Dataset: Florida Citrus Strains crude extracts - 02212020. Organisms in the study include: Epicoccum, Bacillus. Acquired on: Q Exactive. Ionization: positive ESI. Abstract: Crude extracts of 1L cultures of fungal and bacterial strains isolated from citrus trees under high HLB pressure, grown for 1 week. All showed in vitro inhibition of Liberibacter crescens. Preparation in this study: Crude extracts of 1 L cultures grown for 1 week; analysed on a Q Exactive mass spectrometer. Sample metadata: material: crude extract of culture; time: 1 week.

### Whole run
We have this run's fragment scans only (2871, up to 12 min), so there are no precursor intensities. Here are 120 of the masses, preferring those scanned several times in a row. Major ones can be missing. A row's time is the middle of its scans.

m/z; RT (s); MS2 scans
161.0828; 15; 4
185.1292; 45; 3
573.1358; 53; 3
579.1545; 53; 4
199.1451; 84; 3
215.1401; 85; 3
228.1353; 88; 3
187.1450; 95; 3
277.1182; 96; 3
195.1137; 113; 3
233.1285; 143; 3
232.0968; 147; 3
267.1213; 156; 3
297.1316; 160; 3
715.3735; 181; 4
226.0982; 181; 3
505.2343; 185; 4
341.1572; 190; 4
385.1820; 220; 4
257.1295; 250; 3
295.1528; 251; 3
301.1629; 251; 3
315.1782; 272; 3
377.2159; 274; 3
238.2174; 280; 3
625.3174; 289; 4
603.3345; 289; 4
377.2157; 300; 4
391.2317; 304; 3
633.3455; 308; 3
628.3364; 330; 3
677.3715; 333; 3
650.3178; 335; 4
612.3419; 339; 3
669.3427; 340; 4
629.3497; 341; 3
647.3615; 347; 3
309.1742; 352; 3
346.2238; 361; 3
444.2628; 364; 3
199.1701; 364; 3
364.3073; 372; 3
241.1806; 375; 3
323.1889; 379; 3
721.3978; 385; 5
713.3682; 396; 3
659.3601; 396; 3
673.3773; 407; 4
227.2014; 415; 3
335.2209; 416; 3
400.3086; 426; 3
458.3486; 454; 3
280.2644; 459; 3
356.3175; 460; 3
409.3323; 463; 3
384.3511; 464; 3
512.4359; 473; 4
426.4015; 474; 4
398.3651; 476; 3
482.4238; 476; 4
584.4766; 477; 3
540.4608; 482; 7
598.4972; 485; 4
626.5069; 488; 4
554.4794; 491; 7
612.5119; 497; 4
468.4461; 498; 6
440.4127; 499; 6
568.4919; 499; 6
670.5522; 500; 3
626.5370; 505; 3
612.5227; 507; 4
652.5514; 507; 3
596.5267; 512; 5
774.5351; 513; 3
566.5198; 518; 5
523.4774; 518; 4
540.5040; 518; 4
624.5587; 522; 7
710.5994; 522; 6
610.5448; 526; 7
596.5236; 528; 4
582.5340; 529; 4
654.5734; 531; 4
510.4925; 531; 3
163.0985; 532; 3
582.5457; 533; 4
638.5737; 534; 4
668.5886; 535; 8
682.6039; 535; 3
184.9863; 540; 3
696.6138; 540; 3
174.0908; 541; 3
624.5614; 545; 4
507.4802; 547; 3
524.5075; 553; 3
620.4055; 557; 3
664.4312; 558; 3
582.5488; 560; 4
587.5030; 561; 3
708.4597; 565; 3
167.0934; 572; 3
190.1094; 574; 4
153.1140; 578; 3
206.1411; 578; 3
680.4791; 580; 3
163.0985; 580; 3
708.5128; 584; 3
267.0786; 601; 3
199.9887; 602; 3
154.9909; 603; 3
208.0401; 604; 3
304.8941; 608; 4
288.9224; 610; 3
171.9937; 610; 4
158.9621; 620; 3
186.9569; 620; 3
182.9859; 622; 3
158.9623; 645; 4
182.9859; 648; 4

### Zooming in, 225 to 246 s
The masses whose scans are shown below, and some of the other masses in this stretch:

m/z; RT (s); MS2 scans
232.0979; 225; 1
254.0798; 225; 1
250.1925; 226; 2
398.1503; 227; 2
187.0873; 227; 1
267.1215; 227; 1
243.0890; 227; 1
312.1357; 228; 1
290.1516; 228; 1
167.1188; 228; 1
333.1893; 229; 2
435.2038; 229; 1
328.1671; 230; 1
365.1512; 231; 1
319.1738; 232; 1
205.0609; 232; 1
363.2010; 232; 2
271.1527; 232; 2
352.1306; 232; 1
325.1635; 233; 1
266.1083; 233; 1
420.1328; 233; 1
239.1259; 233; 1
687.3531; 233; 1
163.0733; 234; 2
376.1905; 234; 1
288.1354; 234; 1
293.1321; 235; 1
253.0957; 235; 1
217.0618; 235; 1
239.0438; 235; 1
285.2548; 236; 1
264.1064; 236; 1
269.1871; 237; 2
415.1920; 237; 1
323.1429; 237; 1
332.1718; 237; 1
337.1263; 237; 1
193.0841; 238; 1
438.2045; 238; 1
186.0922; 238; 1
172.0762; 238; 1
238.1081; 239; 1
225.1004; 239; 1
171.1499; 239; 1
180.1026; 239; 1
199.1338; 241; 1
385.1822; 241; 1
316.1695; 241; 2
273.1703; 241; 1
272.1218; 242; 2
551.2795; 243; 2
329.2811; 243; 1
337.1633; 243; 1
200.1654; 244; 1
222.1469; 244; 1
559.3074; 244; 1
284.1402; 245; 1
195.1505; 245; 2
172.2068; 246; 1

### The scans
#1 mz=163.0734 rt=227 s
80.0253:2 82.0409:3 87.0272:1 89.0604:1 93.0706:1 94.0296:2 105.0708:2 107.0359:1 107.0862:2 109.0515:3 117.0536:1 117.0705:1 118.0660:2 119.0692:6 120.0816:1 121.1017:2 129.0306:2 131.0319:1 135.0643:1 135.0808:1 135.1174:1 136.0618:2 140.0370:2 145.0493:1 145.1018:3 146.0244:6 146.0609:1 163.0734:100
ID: Possibly a dimer of the ion at 82.0409. Mass differences fit HCN to 136.0618. By mass alone: 118.0660 C8H8N+, 109.0515 C4H5N4+, 107.0862 C8H11+, 107.0359 C4H3N4+, 94.0296 C5H4NO+, 93.0706 C7H9+, 89.0604 C4H9O2+. No confident formula. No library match.

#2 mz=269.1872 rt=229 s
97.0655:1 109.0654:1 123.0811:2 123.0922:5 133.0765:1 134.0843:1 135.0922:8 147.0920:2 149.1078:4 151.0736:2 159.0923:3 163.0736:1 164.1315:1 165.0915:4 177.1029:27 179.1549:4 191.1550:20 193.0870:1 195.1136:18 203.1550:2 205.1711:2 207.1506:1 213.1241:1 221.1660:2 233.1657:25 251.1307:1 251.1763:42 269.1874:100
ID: C14H25N2O3+; most likely C14H24N2O3 as [M+H]+. No structure assigned.
Assigned peaks:
- 123.0811: C8H11O+
- 123.0922: C7H11N2+
- 135.0922: C8H11N2+
- 147.0920: C9H11N2+
- 149.1078: C9H13N2+
- 165.0915: C10H13O2+
- 179.1549: C11H19N2+ loss of C3H6O3
- 191.1550: C12H19N2+ loss of C2H6O3
- 195.1136: C10H15N2O2+ loss of C4H10O
- 203.1550: C13H19N2+
- 205.1711: C13H21N2+ loss of CH2O2 + H2O
- 233.1657: C14H21N2O+ loss of 2 H2O
- 251.1763: C14H23N2O2+ loss of H2O
- 269.1874: C14H25N2O3+ (precursor)

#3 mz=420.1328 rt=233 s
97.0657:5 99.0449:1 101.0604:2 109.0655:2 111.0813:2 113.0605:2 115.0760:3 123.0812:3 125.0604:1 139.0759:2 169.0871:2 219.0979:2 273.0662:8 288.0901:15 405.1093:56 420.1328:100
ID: C16H23N5NaO5S+; most likely C16H23N5O5S as [M+Na]+. No structure assigned. Class: Purine nucleosides. This ion alone may not settle the call.
Assigned peaks:
- 97.0657: C6H9O+
- 115.0760: C6H11O2+
- 123.0812: C8H11O+
- 273.0662: C9H13N4O4S+
- 288.0901: C11H15N5NaOS+
- 405.1093: C15H20N5NaO5S+•
- 420.1328: C16H23N5NaO5S+ (precursor)

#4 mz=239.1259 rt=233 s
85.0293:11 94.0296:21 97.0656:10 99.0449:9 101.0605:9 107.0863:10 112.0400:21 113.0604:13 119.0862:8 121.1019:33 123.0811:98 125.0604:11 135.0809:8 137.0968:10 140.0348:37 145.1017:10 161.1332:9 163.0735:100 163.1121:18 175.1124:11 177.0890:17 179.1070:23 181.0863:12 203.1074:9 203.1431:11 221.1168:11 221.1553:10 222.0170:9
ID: Tentative composition C11H20NaO4+. This scan alone may not settle the call.
Ranked candidates for C11H20O4 [M+Na]+:
- 1-acetyloxyheptyl acetate, CCCCCCC(OC(C)=O)OC(C)=O: 0.12
- something else: 0.88
Assigned peaks:
- 85.0293: C4H5O2+
- 97.0656: C6H9O+
- 99.0449: C5H7O2+
- 101.0605: C5H9O2+
- 107.0863: C8H11+
- 113.0604: C6H9O2+
- 119.0862: C9H11+
- 121.1019: C9H13+
- 123.0811: C8H11O+
- 125.0604: C7H9O2+
- 135.0809: C9H11O+
- 137.0968: C9H13O+
- 145.1017: C11H13+
- 163.0735: C8H12NaO2+ loss of C3H8O2
- 163.1121: C11H15O+
- 177.0890: C9H14NaO2+ loss of C2H6O2
- 179.1070: C11H15O2+
- 221.1168: C11H18NaO3+ loss of H2O

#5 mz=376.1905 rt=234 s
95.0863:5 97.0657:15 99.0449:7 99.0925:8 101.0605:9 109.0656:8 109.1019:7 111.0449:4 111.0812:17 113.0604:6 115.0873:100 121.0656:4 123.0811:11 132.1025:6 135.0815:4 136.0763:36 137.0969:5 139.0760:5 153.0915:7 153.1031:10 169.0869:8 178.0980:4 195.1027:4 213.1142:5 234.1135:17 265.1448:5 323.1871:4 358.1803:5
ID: Formula candidates: C16H30N3O5S+, score 0.53. Top candidate: [M+H]+ of C16H29N3O5S. Under C16H30N3O5S+: fragment formulas: 358.1803 C16H28N3O4S+, 265.1448 C15H21O4+, 234.1135 C13H16NO3+, 195.1027 C11H15O3+, 178.0980 C9H12N3O+, 169.0869 C9H13O3+, 153.1031 C8H13N2O+, 153.0915 C9H13O2+, 139.0760 C8H11O2+, 137.0969 C9H13O+, 136.0763 C8H10NO+, 132.1025 C6H14NO2+, 123.0811 C8H11O+, 115.0873 C5H11N2O+, 113.0604 C6H9O2+, 111.0812 C7H11O+, 109.1019 C8H13+, 109.0656 C7H9O+, 101.0605 C5H9O2+, 99.0925 C5H11N2+, 99.0449 C5H7O2+, 97.0657 C6H9O+, 95.0863 C7H11+. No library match.

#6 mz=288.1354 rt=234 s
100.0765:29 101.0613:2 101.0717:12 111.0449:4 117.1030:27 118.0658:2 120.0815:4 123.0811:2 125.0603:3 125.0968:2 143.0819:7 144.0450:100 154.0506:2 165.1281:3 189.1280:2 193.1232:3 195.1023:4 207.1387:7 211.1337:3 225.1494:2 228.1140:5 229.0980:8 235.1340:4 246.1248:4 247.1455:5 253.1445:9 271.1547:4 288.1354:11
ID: Ion formula C15H18N3O3+; adduct and structure open. Class: Indoles and derivatives.
Assigned peaks:
- 100.0765: C5H10NO+
- 101.0717: C4H9N2O+
- 117.1030: C5H13N2O+
- 143.0819: C6H11N2O2+
- 144.0450: C9H6NO+
- 228.1140: C13H14N3O+ loss of C2H4O2
- 229.0980: C13H13N2O2+ loss of C2H5NO
- 288.1354: C15H18N3O3+ (precursor)

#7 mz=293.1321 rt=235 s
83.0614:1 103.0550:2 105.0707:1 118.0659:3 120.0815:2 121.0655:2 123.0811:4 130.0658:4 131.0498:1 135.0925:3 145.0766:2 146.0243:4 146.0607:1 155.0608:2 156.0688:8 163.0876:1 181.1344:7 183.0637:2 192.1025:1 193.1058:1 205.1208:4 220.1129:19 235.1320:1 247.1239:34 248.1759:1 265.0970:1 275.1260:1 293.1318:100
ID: By mass alone: 145.0766 C9H9N2+, 135.0925 C8H11N2+, 130.0658 C9H8N+, 123.0811 C8H11O+, 121.0655 C8H9O+, 120.0815 C8H10N+, 118.0659 C8H8N+, 103.0550 C8H7+. No confident formula. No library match.

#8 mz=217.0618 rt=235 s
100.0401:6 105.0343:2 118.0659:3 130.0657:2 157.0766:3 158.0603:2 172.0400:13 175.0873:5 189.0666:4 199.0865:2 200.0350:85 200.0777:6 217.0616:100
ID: Ion formula C11H9N2O3+; adduct and structure open.
Assigned peaks:
- 172.0400: C10H6NO2+ loss of CH3NO
- 189.0666: C10H9N2O2+ loss of CO
- 200.0350: C11H6NO3+ loss of NH3
- 217.0616: C11H9N2O3+ (precursor)

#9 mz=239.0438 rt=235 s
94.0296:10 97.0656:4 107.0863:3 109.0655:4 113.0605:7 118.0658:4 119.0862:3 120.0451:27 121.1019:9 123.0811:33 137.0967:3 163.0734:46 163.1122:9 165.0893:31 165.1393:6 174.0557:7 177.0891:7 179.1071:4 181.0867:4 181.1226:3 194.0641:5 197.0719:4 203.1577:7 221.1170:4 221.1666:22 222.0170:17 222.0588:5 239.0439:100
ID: Ion formula C11H8N2NaO3+; adduct and structure open. This ion alone may not settle the call.

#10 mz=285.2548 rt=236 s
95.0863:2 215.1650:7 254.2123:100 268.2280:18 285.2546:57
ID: C16H33N2O2+; most likely C16H32N2O2 as [M+H]+. No structure assigned.
Assigned peaks:
- 254.2123: C15H28NO2+ loss of CH5N
- 268.2280: C16H30NO2+ loss of NH3
- 285.2546: C16H33N2O2+ (precursor)

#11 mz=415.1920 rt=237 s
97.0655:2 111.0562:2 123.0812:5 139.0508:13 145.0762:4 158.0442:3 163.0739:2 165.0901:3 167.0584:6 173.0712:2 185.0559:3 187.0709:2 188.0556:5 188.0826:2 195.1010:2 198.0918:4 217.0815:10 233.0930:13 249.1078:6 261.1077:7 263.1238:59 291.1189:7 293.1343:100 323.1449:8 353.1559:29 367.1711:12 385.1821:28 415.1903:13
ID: Tentative composition C14H28N6NaO7+.
Ranked candidates for C14H28N6O7 [M+Na]+:
- COCOCN(CO)c1nc(N(CO)COC)nc(N(COC)COC)n1: 0.12
- COCN(CO)c1nc(N(COC)COC)nc(N(COC)COCO)n1 (in silico): 0.09
- something else: 0.79
Assigned peaks:
- 123.0812: C8H11O+
- 139.0508: C6H7N2O2+
- 233.0930: C12H13N2O3+
- 261.1077: C8H18N2NaO6+
- 263.1238: C9H16N6NaO2+
- 323.1449: C11H20N6NaO4+ loss of C3H8O3
- 353.1559: C12H22N6NaO5+ loss of C2H6O2
- 367.1711: C13H24N6NaO5+ loss of CH4O2
- 385.1821: C13H26N6NaO6+ loss of CH2O
- 415.1903: C14H28N6NaO7+ (precursor)

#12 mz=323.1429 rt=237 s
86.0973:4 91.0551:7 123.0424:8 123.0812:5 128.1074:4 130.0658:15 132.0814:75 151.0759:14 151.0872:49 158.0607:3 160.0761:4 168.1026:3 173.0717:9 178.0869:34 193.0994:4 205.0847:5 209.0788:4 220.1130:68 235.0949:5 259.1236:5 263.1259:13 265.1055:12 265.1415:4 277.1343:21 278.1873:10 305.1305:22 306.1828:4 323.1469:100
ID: By mass alone: 151.0872 C8H11N2O+, 132.0814 C9H10N+, 130.0658 C9H8N+, 128.1074 C7H14NO+, 123.0812 C8H11O+, 91.0551 C7H7+, 86.0973 C5H12N+. Often a marker: 130.0658 (indole methylene); isomers are possible. Formula candidates: C16H23N2O3S+, score 0.32. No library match.

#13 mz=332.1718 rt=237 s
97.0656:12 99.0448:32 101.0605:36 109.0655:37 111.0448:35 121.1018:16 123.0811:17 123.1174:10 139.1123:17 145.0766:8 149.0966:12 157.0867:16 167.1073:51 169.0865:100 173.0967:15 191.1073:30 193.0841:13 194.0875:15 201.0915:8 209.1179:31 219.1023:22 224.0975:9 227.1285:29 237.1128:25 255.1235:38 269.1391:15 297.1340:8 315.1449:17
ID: C15H26NO7+; most likely C15H22O7 as [M+NH4]+. No structure assigned.
Assigned peaks:
- 97.0656: C6H9O+
- 99.0448: C5H7O2+
- 101.0605: C5H9O2+
- 109.0655: C7H9O+
- 111.0448: C6H7O2+
- 121.1018: C9H13+
- 123.0811: C8H11O+
- 123.1174: C9H15+
- 139.1123: C9H15O+
- 149.0966: C10H13O+
- 157.0867: C8H13O3+
- 167.1073: C10H15O2+
- 169.0865: C9H13O3+
- 173.0967: C12H13O+
- 191.1073: C12H15O2+
- 201.0915: C13H13O2+
- 209.1179: C12H17O3+
- 219.1023: C13H15O3+
- 227.1285: C12H19O4+
- 237.1128: C13H17O4+
- 255.1235: C13H19O5+ loss of C2H7NO2
- 269.1391: C14H21O5+ loss of CH5NO2
- 297.1340: C15H21O6+ loss of H2O + NH3
- 315.1449: C15H23O7+ loss of NH3

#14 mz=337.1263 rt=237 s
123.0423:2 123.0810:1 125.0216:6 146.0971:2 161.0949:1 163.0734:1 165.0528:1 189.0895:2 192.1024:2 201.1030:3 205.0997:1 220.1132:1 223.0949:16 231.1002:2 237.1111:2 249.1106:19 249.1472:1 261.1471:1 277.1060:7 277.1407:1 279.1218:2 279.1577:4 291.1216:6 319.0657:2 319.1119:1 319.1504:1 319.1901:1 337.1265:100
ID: Elutes with scan 13, and together they fit one molecule, C15H22O7, as [M+NH4]+ there and [M+Na]+ here. The ion is then C15H22NaO7+.
Assigned peaks:
- 123.0423: C5H8NaO2+
- 123.0810: C8H11O+
- 125.0216: C4H6NaO3+
- 161.0949: C9H14NaO+
- 163.0734: C8H12NaO2+
- 165.0528: C7H10NaO3+
- 189.0895: C10H14NaO2+
- 223.0949: C10H16NaO4+
- 231.1002: C12H16NaO3+
- 237.1111: C11H18NaO4+
- 249.1106: C12H18NaO4+ loss of C3H4O3
- 249.1472: C13H22NaO3+ loss of C2O4
- 277.1060: C13H18NaO5+ loss of C2H4O2
- 279.1218: C13H20NaO5+ loss of C2H2O2
- 291.1216: C14H20NaO5+ loss of CH2O2
- 337.1265: C15H22NaO7+ (precursor)

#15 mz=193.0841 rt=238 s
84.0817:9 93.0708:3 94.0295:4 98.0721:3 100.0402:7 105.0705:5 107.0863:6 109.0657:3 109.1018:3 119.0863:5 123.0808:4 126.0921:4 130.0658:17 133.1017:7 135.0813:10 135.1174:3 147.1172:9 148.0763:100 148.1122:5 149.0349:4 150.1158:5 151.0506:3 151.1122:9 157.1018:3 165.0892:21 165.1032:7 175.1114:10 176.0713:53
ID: Tentative composition C9H14NaO3+. The call may need more than this one scan.

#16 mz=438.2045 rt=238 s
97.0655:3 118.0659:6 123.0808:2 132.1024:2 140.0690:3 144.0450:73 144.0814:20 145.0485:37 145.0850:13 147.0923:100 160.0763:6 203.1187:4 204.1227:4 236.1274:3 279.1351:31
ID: By mass alone: 147.0923 C9H11N2+, 144.0814 C10H10N+, 118.0659 C8H8N+. Formula candidates: C24H28N3O5+, score 0.46. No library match.

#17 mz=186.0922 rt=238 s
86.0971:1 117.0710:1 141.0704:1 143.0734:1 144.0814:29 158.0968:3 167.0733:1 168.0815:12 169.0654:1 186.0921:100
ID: C12H12NO+; most likely C12H11NO as [M+H]+. No structure assigned. Class: Indoles and derivatives.
Assigned peaks:
- 144.0814: C10H10N+ loss of C2H2O
- 158.0968: C11H12N+ loss of CO
- 168.0815: C12H10N+ loss of H2O
- 169.0654: C12H9O+ loss of NH3
- 186.0921: C12H12NO+ (precursor)

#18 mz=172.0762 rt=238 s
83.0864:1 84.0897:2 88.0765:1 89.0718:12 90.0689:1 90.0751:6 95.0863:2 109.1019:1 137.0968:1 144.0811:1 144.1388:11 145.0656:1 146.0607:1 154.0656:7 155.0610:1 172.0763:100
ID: Tentative composition C11H10NO+. The call may need more than this one scan.

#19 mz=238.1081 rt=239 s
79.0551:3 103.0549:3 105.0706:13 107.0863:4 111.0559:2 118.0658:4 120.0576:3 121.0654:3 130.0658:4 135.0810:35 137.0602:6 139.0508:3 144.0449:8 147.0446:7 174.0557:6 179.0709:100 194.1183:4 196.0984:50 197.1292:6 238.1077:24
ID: C12H16NO4+; most likely C12H15NO4 as [M+H]+. No structure assigned.
Assigned peaks:
- 105.0706: C8H9+
- 130.0658: C9H8N+
- 135.0810: C9H11O+
- 137.0602: C8H9O2+
- 144.0449: C9H6NO+
- 147.0446: C9H7O2+ loss of C3H9NO2
- 174.0557: C10H8NO2+
- 179.0709: C10H11O3+ loss of C2H5NO
- 196.0984: C10H14NO3+ loss of C2H2O
- 238.1077: C12H16NO4+ (precursor)

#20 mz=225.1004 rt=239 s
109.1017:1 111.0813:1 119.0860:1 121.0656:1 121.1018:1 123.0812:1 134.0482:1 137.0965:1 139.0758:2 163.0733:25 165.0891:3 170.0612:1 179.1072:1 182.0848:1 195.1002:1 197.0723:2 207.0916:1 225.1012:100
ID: Tentative composition C12H14N2NaO+. This ion alone may not settle the call.

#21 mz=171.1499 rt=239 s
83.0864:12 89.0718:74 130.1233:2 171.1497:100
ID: C9H19N2O+; most likely C9H18N2O as [M+H]+. No structure assigned.
Assigned peaks:
- 83.0864: C6H11+ loss of C3H8N2O
- 89.0718: C3H9N2O+ loss of C6H10
- 171.1497: C9H19N2O+ (precursor)

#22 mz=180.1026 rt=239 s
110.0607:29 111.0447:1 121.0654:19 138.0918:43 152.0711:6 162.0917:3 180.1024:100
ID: C10H13NO2, seen as [M+H]+. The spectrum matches phenacetin, CCOc1ccc(NC(C)=O)cc1 (MSI level 2). The isomer propham (CC(C)OC(=O)Nc1ccccc1) fits about as well. Class: Benzenoids / Benzene and substituted derivatives.
Assigned peaks:
- 110.0607: C6H8NO+ loss of C4H6O
- 111.0447: C6H7O2+ loss of C4H7N
- 138.0918: C8H12NO+ loss of C2H2O
- 152.0711: C8H10NO2+ loss of C2H4
- 162.0917: C10H12NO+ loss of H2O
- 180.1024: C10H14NO2+ (precursor)

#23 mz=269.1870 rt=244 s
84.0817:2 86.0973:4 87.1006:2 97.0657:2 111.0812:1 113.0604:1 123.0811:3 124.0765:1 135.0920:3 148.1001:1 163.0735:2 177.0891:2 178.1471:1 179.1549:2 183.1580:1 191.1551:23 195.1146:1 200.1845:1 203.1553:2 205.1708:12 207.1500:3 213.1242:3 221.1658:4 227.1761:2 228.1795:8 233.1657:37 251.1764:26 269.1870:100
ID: C14H25N2O3+; most likely C14H24N2O3 as [M+H]+. No structure assigned.
Assigned peaks:
- 84.0817: C5H10N+
- 86.0973: C5H12N+
- 97.0657: C6H9O+
- 123.0811: C8H11O+
- 135.0920: C8H11N2+
- 179.1549: C11H19N2+ loss of C3H6O3
- 191.1551: C12H19N2+ loss of C2H6O3
- 203.1553: C13H19N2+
- 205.1708: C13H21N2+ loss of CH2O2 + H2O
- 207.1500: C12H19N2O+ loss of C2H6O2
- 213.1242: C10H17N2O3+ loss of C4H8
- 221.1658: C13H21N2O+ loss of CH4O2
- 227.1761: C12H23N2O2+ loss of C2H2O
- 233.1657: C14H21N2O+ loss of 2 H2O
- 251.1764: C14H23N2O2+ loss of H2O
- 269.1870: C14H25N2O3+ (precursor)

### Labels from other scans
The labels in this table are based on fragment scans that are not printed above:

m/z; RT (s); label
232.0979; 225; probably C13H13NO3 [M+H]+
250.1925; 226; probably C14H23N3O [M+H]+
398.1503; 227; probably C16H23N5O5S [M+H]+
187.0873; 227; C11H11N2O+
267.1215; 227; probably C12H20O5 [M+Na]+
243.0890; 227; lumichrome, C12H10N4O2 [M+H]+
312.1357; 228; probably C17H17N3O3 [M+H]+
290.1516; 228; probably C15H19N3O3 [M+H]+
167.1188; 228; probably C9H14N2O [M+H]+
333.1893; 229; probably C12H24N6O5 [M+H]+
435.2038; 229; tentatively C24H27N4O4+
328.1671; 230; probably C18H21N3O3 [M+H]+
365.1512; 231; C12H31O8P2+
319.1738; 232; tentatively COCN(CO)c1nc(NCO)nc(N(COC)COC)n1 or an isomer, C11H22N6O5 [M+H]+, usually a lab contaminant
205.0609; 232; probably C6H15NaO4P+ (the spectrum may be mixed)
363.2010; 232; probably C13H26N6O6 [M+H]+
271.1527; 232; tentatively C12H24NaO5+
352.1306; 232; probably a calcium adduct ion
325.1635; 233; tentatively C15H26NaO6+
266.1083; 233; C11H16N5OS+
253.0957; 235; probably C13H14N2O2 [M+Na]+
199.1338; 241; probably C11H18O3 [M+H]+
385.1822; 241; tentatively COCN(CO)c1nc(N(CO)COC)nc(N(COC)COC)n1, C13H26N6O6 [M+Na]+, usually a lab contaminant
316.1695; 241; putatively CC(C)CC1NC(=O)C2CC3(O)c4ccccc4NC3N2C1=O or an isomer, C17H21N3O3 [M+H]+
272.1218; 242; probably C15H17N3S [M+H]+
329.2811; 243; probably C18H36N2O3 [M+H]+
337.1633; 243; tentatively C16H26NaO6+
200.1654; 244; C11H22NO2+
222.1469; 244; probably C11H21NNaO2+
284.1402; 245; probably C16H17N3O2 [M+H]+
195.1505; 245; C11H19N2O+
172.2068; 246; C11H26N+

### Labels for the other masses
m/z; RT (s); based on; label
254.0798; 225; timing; probably [M+Na]+ of the molecule that gives 232.0979 (C13H13NO3)
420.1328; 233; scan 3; probably C16H23N5O5S [M+Na]+
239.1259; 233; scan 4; tentatively C11H20NaO4+
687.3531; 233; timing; probably [2M+Na]+ of the molecule that gives 333.1893 (C12H24N6O5)
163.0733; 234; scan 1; unlabelled
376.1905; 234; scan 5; unlabelled
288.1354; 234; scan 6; C15H18N3O3+
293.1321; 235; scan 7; unlabelled
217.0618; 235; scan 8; C11H9N2O3+
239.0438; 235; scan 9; probably C11H8N2NaO3+
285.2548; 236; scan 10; probably C16H32N2O2 [M+H]+
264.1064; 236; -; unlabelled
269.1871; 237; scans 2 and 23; probably C14H24N2O3 [M+H]+
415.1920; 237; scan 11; tentatively C14H28N6NaO7+
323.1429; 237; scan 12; unlabelled
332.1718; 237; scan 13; probably C15H22O7 [M+NH4]+
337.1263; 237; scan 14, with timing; probably [M+Na]+ of the molecule that gives 332.1718 (C15H22O7)
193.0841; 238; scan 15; tentatively C9H14NaO3+
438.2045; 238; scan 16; unlabelled
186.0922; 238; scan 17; probably C12H11NO [M+H]+
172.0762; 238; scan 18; tentatively C11H10NO+
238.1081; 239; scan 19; probably C12H15NO4 [M+H]+
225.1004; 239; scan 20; tentatively C12H14N2NaO+
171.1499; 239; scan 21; probably C9H18N2O [M+H]+
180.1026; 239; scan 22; putatively phenacetin or an isomer, C10H13NO2 [M+H]+
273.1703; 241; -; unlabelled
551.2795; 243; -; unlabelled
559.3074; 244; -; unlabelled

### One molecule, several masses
- At 225 s, 2 masses probably come from one molecule, C13H13NO3: 232.0979 [M+H]+ and 254.0798 [M+Na]+.
- At 229 s, 2 masses probably come from one molecule, C12H24N6O5: 333.1893 [M+H]+ and 687.3531 [2M+Na]+.
- At 237 s, 2 masses probably come from one molecule, C15H22O7: 332.1718 [M+NH4]+ and 337.1263 [M+Na]+.